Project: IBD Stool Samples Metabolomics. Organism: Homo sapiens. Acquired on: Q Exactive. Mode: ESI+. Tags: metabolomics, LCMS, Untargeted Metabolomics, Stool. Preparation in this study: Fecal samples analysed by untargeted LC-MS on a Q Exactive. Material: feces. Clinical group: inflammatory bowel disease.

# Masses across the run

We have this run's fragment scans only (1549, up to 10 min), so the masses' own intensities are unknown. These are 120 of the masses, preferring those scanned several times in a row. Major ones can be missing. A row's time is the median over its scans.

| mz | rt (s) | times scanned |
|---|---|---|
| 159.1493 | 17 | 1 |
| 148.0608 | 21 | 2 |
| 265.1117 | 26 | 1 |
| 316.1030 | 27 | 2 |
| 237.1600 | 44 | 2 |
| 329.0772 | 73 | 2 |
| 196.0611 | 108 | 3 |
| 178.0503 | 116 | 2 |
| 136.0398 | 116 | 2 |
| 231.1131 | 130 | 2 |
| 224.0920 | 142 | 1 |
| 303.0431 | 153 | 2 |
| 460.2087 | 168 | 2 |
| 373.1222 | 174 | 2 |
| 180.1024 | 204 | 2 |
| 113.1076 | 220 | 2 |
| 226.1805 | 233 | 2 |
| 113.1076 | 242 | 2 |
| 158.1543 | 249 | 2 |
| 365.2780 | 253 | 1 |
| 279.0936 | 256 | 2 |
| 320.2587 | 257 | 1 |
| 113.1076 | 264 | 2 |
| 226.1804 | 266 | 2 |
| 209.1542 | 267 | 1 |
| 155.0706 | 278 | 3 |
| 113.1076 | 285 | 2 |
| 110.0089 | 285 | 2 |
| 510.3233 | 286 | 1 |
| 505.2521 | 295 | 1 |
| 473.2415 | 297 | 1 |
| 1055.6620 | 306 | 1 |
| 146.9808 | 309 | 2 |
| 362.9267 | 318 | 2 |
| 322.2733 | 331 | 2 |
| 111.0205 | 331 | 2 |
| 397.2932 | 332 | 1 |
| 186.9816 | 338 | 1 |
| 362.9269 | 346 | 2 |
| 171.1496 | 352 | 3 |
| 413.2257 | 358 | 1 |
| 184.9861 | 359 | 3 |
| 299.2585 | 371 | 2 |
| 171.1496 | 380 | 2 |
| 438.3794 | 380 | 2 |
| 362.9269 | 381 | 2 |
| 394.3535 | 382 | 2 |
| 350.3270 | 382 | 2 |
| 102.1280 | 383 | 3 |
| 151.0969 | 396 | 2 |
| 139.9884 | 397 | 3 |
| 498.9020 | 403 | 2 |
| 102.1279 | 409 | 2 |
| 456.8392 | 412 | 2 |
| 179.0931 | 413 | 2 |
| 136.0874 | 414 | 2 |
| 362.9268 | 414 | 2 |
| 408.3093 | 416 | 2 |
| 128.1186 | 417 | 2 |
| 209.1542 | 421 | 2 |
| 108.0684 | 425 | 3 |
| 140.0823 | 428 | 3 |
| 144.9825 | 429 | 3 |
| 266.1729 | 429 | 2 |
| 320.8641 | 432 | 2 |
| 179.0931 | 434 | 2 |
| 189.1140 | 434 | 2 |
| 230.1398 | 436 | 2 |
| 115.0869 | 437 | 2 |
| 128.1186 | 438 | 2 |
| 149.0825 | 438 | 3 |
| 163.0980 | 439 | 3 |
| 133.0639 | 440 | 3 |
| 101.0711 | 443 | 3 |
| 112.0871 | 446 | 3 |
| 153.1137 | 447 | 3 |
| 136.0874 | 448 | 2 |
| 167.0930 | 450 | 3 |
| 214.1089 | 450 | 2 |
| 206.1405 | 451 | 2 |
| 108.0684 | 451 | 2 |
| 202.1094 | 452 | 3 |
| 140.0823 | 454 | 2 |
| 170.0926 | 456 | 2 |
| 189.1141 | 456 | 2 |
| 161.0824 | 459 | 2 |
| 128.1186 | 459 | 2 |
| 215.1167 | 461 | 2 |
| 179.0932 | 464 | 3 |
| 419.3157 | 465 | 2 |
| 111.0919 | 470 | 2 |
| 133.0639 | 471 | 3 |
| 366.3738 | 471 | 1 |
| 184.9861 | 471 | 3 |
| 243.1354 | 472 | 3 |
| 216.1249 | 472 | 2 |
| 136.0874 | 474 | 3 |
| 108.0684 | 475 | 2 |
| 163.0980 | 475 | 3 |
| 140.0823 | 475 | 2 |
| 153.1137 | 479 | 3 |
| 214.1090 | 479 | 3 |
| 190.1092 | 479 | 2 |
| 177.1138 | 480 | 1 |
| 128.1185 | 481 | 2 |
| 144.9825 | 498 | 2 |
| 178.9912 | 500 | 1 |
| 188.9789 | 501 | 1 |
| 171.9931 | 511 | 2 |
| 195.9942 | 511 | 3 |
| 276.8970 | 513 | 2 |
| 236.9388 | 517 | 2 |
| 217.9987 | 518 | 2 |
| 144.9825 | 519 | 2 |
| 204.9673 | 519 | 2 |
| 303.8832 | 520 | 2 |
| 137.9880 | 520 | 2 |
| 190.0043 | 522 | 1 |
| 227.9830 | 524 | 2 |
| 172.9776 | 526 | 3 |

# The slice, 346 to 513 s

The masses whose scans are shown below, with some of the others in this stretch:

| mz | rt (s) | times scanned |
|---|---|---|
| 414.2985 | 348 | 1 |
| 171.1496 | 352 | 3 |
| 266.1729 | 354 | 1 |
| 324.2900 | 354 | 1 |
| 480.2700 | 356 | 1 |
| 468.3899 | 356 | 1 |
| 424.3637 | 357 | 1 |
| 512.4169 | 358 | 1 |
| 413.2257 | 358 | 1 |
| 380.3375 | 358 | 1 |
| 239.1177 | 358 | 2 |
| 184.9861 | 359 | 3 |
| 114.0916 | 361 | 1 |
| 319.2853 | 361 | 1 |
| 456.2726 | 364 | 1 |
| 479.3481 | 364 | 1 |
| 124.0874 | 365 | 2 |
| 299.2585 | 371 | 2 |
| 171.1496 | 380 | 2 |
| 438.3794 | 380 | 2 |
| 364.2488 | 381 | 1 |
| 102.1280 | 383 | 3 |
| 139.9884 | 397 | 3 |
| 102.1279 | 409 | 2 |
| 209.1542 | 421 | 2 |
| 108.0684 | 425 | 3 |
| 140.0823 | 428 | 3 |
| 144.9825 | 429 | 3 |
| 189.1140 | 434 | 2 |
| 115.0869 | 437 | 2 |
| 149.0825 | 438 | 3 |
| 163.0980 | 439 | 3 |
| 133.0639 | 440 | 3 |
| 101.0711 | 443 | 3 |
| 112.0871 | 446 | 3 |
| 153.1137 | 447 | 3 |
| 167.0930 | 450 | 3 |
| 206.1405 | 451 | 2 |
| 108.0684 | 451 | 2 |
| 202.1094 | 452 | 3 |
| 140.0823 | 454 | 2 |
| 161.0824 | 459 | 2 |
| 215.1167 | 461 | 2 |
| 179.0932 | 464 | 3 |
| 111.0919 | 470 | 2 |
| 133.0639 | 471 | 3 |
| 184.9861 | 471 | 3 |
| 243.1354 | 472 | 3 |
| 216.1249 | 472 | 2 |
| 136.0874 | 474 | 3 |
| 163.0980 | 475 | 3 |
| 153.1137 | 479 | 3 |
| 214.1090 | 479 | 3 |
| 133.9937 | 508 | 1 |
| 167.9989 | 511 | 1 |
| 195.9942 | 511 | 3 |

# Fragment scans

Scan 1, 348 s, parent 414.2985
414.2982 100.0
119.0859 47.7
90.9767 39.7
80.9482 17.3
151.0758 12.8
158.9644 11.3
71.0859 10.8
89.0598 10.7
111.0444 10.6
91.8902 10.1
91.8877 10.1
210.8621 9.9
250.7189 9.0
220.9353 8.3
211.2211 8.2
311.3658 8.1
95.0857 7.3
Small ions: 151.0758 C9H11O2+, 119.0859 C9H11+, 111.0444 C6H7O2+, 95.0857 C7H11+, 89.0598 C4H9O2+, 71.0859 C5H11+.

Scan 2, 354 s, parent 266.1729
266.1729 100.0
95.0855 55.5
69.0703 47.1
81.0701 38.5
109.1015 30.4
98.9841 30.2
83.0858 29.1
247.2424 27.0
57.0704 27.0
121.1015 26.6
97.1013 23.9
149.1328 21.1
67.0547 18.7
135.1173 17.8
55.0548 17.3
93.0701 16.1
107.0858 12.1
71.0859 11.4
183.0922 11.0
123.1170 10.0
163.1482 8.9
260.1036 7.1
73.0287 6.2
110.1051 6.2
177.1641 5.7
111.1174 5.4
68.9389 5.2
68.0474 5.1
Likely formula C13H25NO3 ([M+Na]+, ion C13H25NNaO3+). This ion alone may not settle the call.
Peaks:
  266.1729: precursor
  177.1641: C13H21+
  163.1482: C12H19+
  149.1328: C11H17+
  135.1173: C10H15+
  123.1170: C9H15+ (C4H10NNaO3 lost)
  121.1015: C9H13+
  111.1174: C8H15+ (C5H10NNaO3 lost)
  109.1015: C8H13+ (C5H12NNaO3 lost)
  107.0858: C8H11+
  97.1013: C7H13+ (C6H12NNaO3 lost)
  95.0855: C7H11+ (C6H14NNaO3 lost)
  93.0701: C7H9+
  83.0858: C6H11+ (C7H14NNaO3 lost)
  81.0701: C6H9+ (C7H16NNaO3 lost)
  73.0287: C3H5O2+ (C10H20NNaO lost)
  71.0859: C5H11+ (C8H14NNaO3 lost)
  69.0703: C5H9+ (C8H16NNaO3 lost)
  68.0474: C2H7NNa+ (C11H18O3 lost)
  67.0547: C5H7+ (C8H18NNaO3 lost)
  57.0704: C4H9+
  55.0548: C4H7+

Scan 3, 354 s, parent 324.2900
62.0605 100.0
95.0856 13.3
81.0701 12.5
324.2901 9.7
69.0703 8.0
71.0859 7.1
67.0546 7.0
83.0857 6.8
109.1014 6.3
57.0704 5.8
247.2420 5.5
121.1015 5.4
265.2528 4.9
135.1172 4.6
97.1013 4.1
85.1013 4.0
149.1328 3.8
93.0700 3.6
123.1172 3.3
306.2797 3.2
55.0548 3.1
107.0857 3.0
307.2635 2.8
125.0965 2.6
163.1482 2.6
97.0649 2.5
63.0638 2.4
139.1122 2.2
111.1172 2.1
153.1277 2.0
Tentatively the lipid NAE 18:2 (C20H37NO2, [M+H]+).
Peaks:
  324.2901: precursor
  265.2528: C18H33O+ (C2H5NO lost)
  247.2420: C18H31+ (C2H7NO2 lost)
  135.1172: C10H15+ (C10H23NO2 lost)
  121.1015: C9H13+
  109.1014: C8H13+
  97.1013: C7H13+
  95.0856: C7H11+
  83.0857: C6H11+
  81.0701: C6H9+
  71.0859: C5H11+
  69.0703: C5H9+
  67.0546: C5H7+
  62.0605: C2H8NO+
  57.0704: C4H9+

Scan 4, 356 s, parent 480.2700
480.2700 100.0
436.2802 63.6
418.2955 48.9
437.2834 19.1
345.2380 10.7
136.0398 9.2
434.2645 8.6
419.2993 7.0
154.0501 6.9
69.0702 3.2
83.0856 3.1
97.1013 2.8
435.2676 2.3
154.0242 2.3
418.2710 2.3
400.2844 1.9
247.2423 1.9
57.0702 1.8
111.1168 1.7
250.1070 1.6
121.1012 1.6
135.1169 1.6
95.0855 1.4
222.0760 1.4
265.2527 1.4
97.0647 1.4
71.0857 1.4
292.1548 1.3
Mass differences fit CO2 to 436.2802, CH2O2 to 434.2645. Small ions: 154.0501 C7H8NO3+.

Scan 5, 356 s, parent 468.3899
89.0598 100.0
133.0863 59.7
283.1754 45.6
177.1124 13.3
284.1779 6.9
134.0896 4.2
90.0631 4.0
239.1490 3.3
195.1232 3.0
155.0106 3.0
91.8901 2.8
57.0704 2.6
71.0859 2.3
Likely formula C24H50O7 ([M+NH4]+, ion C24H54NO7+).
Structure candidates for C24H50O7 [M+NH4]+, most likely first:
  15% Hexaethylene glycol monododecyl ether, CCCCCCCCCCCCOCCOCCOCCOCCOCCOCCO
  5% CCCCCCCCCCC(C)OCCOCCOCCOCCOCCOCCO (in silico)
  4% CCCCCCCC(CCCC)OCCOCCOCCOCCOCCOCCO
  76% not listed
Peaks:
  283.1754: C12H27O7+ (C12H27N lost)

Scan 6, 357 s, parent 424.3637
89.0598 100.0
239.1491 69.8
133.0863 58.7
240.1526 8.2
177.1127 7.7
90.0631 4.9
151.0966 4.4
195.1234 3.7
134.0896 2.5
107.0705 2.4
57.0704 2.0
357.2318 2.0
Likely Laureth-5, CCCCCCCCCCCCOCCOCCOCCOCCOCCO or a close isomer (C22H46O6, [M+NH4]+).
Structure candidates for C22H46O6 [M+NH4]+, most likely first:
  49% Laureth-5, CCCCCCCCCCCCOCCOCCOCCOCCOCCO
  17% CCCCCCCCCCC(C)OCCOCCOCCOCCOCCO
  9% CCCCCCCCCC(CC)OCCOCCOCCOCCOCCO
  4% CCCCCCCC(CCCC)OCCOCCOCCOCCOCCO
  21% not listed
Peaks:
  239.1491: C10H23O6+ (C12H27N lost)
  151.0966: C6H15O4+

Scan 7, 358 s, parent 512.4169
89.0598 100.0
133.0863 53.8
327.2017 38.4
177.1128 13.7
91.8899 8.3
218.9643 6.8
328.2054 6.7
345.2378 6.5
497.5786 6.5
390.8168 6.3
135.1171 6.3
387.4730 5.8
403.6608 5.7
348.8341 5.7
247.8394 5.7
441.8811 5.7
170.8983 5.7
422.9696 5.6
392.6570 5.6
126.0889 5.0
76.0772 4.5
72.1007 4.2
Ion formula probably C26H58NO8+. This spectrum alone may not be enough to confirm it.
Structure candidates for C26H54O8 [M+NH4]+, most likely first:
  39% Dodecylheptaglycol, CCCCCCCCCCCCOCCOCCOCCOCCOCCOCCOCCO
  61% not listed
Peaks:
  327.2017: C14H31O8+ (C12H27N lost)
  177.1128: C8H17O4+
  135.1171: C10H15+
  133.0863: C6H13O3+
  89.0598: C4H9O2+

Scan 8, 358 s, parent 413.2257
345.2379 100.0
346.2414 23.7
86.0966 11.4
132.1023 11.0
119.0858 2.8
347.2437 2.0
Small ions: 132.1023 C6H14NO2+, 86.0966 C5H12N+.

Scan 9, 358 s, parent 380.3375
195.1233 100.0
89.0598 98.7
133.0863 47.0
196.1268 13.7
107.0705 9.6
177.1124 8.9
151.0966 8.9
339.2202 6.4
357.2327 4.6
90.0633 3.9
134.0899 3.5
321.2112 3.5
Tentatively 3,6,9,12-Tetraoxatetracosan-1-ol, CCCCCCCCCCCCOCCOCCOCCOCCO or a related isomer (C20H42O5, [M+NH4]+). Class: Organooxygen compounds.
Peaks:
  195.1233: C8H19O5+ (C12H27N lost)
  151.0966: C6H15O4+
  107.0705: C4H11O3+

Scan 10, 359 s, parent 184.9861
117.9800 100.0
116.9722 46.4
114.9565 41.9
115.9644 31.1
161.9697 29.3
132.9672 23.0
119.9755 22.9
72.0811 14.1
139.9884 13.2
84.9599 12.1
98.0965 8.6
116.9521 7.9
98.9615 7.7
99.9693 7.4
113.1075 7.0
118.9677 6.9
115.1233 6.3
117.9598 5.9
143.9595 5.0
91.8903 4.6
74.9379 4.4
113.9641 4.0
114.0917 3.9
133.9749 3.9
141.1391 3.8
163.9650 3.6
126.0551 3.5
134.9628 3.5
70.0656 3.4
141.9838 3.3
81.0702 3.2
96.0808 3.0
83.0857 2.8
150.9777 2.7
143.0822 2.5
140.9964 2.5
Likely inorganic or metal-containing ion. This scan alone may not settle the call.

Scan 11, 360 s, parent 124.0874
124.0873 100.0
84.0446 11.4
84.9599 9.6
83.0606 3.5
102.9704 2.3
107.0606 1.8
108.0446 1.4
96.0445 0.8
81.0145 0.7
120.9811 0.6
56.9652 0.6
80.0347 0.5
Ion formula probably C6H10N3+. This spectrum alone may not be enough to confirm it.

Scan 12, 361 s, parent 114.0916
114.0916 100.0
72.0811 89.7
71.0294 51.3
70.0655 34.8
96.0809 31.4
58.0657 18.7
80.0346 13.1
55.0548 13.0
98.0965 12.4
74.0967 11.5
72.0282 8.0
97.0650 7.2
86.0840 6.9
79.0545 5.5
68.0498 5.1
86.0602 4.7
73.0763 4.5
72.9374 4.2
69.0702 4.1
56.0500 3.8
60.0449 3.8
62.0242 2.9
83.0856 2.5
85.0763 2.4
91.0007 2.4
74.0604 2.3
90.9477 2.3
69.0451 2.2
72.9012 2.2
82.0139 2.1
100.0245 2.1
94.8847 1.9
Likely formula C6H11NO ([M+H]+, ion C6H12NO+).
Structure candidates for C6H11NO [M+H]+, most likely first:
  8% 3-iminohexan-2-one, CCCC(=N)C(C)=O
  5% 2-Acetylpyrrolidine, CC(=O)C1CCCN1
  3% 5-iminohexan-2-one, CC(=N)CCC(C)=O
  84% not listed
Peaks:
  114.0916: precursor
  97.0650: C6H9O+ (NH3 lost)
  96.0809: C6H10N+ (H2O lost)
  86.0602: C4H8NO+ (C2H4 lost)
  79.0545: C6H7+ (H2O + NH3 lost)
  72.0811: C4H10N+ (C2H2O lost)
  70.0655: C4H8N+ (C2H4O lost)
  69.0702: C5H9+ (CH3NO lost)
  68.0498: C4H6N+ (C2H6O lost)
  60.0449: C2H6NO+ (C4H6 lost)
  58.0657: C3H8N+ (C3H4O lost)
  56.0500: C3H6N+ (C3H6O lost)
  55.0548: C4H7+ (C2H5NO lost)

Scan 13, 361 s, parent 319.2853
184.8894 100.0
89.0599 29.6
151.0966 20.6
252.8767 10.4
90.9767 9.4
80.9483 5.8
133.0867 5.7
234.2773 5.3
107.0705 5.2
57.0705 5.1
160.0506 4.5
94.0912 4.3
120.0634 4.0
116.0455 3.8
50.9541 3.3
Ion formula C18H39O4+; adduct and structure open. This scan alone may not settle the call. Some main peaks are unassigned, so the spectrum may be mixed.

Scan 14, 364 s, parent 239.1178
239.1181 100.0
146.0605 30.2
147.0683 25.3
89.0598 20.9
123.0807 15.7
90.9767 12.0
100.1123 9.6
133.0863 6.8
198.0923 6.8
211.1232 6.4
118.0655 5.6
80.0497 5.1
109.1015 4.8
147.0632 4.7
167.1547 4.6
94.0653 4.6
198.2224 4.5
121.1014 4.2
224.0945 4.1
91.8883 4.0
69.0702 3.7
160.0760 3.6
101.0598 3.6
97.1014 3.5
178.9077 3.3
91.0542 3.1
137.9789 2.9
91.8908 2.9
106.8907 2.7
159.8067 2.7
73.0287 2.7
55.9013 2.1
Ion formula probably C15H15N2O+. This spectrum alone may not be enough to confirm it.
Peaks:
  239.1181: precursor
  224.0945: C14H12N2O+•
  211.1232: C14H15N2+ (CO lost)
  198.0923: C13H12NO+ (C2H3N lost)
  160.0760: C10H10NO+ (C5H5N lost)
  147.0683: C9H9NO+•
  146.0605: C9H8NO+ (C6H7N lost)
  123.0807: C8H11O+ (C7H4N2 lost)
  118.0655: C8H8N+ (C7H7NO lost)
  94.0653: C6H8N+ (C9H7NO lost)
  91.0542: C7H7+ (C8H8N2O lost)
  80.0497: C5H6N+ (C10H9NO lost)
  69.0702: C5H9+ (C10H6N2O lost)

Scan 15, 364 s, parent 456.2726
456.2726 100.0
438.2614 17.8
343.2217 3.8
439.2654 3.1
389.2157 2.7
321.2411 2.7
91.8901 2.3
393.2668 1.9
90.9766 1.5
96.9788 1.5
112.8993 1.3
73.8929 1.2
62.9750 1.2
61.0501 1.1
Ion formula probably C25H39NNaO5+. This scan alone may not settle the call.
Peaks:
  456.2726: precursor
  438.2614: C25H37NNaO4+ (H2O lost)
  321.2411: C18H34NaO3+ (C7H5NO2 lost)

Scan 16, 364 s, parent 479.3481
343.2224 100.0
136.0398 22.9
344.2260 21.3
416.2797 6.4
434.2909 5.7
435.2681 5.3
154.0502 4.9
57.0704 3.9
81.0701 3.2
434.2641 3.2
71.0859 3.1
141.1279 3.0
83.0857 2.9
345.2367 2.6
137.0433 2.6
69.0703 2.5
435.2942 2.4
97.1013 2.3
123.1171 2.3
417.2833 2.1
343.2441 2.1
Tentative formulas, best first: C27H47N2O5+, score 0.90. If right, neutral C27H46N2O5, [M+H]+. Assuming C27H47N2O5+: assigned product ions: 434.2909 C25H40NO5+, 416.2797 C25H38NO4+, 343.2224 C17H31N2O5+, 154.0502 C7H8NO3+, 136.0398 C7H6NO2+.

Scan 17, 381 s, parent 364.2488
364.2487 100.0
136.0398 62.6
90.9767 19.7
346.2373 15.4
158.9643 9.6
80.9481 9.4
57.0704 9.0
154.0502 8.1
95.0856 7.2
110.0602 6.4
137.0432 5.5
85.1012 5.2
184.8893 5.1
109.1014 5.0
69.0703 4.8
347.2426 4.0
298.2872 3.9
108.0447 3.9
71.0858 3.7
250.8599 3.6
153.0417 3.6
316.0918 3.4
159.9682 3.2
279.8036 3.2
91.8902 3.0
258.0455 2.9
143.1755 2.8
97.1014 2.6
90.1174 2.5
Tentatively 2-hydroxy-5-(tetradecanoylamino)benzoic acid, CCCCCCCCCCCCCC(=O)Nc1ccc(O)c(C(=O)O)c1 or a related isomer (C21H33NO4, [M+H]+). Class: Benzene and substituted derivatives.
Peaks:
  364.2487: precursor
  346.2373: C21H32NO3+ (H2O lost)
  154.0502: C7H8NO3+
  136.0398: C7H6NO2+
  110.0602: C6H8NO+
  109.1014: C8H13+
  108.0447: C6H6NO+
  97.1014: C7H13+
  95.0856: C7H11+
  85.1012: C6H13+
  71.0858: C5H11+
  69.0703: C5H9+
  57.0704: C4H9+

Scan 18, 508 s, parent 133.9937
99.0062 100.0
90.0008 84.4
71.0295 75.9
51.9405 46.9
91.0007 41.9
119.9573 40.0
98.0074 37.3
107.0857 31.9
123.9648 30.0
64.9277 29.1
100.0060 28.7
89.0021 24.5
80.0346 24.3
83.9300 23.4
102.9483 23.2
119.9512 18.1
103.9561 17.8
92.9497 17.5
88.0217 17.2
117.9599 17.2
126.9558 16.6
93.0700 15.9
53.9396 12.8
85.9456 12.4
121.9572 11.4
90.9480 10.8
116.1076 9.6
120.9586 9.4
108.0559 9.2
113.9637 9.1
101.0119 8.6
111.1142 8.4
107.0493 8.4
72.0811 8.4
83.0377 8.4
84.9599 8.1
Mass differences fit H2S to 100.0060.

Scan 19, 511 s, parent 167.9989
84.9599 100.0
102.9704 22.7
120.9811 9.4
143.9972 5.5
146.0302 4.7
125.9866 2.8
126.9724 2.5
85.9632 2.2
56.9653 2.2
Likely inorganic or metal-containing ion.

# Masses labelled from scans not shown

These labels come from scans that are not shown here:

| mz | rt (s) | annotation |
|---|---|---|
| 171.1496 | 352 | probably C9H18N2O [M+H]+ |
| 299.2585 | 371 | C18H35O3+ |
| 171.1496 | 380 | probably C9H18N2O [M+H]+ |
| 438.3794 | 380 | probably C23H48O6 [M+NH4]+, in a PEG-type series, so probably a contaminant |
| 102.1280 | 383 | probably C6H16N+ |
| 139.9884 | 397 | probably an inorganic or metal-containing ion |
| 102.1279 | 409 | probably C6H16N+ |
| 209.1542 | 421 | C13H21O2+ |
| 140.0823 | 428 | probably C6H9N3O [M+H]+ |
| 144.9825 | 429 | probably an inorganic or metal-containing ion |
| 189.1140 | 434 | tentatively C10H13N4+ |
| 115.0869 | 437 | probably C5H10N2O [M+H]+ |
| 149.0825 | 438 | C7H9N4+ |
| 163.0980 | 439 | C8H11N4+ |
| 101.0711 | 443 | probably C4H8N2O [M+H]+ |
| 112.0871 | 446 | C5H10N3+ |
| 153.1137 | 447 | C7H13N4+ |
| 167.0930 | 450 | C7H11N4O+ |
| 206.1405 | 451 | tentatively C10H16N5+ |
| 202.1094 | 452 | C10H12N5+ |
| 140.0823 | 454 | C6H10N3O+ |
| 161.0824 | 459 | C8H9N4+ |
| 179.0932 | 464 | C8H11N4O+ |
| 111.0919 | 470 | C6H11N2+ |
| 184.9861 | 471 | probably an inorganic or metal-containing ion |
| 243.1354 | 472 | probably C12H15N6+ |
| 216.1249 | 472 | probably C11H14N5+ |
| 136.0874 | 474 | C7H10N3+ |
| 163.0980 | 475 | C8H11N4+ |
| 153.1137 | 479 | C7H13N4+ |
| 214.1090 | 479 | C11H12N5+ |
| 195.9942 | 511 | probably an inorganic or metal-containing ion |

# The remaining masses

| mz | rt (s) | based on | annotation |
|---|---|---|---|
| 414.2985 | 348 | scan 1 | unlabelled |
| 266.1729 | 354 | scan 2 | probably C13H25NO3 [M+Na]+ |
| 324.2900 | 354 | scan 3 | tentatively NAE 18:2, C20H37NO2 [M+H]+ |
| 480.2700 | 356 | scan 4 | unlabelled |
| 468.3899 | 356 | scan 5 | probably C24H50O7 [M+NH4]+, in a PEG-type series, so probably a contaminant |
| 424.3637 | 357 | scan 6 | likely Laureth-5 or an isomer, C22H46O6 [M+NH4]+, usually a lab contaminant |
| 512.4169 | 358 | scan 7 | tentatively C26H58NO8+, in a PEG-type series, so probably a contaminant |
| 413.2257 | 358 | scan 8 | unlabelled |
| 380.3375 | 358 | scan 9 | tentatively 3,6,9,12-Tetraoxatetracosan-1-ol or an isomer, C20H42O5 [M+NH4]+, usually a lab contaminant |
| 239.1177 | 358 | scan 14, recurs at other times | tentatively C15H15N2O+ (perhaps background, or a peak's tail) |
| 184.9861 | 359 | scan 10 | probably an inorganic or metal-containing ion |
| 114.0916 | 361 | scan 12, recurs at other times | probably C6H11NO [M+H]+ (perhaps background, or a peak's tail) |
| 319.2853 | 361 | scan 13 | probably C18H39O4+ (the spectrum may be mixed) |
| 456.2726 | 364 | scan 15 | tentatively C25H39NNaO5+ |
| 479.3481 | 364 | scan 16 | unlabelled |
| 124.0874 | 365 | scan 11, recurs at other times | tentatively C6H10N3+ (perhaps background, or a peak's tail) |
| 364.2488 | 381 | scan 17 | tentatively 2-hydroxy-5-(tetradecanoylamino)benzoic acid or an isomer, C21H33NO4 [M+H]+ |
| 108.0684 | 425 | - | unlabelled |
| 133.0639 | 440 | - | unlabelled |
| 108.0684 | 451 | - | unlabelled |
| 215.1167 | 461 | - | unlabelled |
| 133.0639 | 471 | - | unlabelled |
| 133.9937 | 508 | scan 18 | unlabelled |
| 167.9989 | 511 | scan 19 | probably an inorganic or metal-containing ion |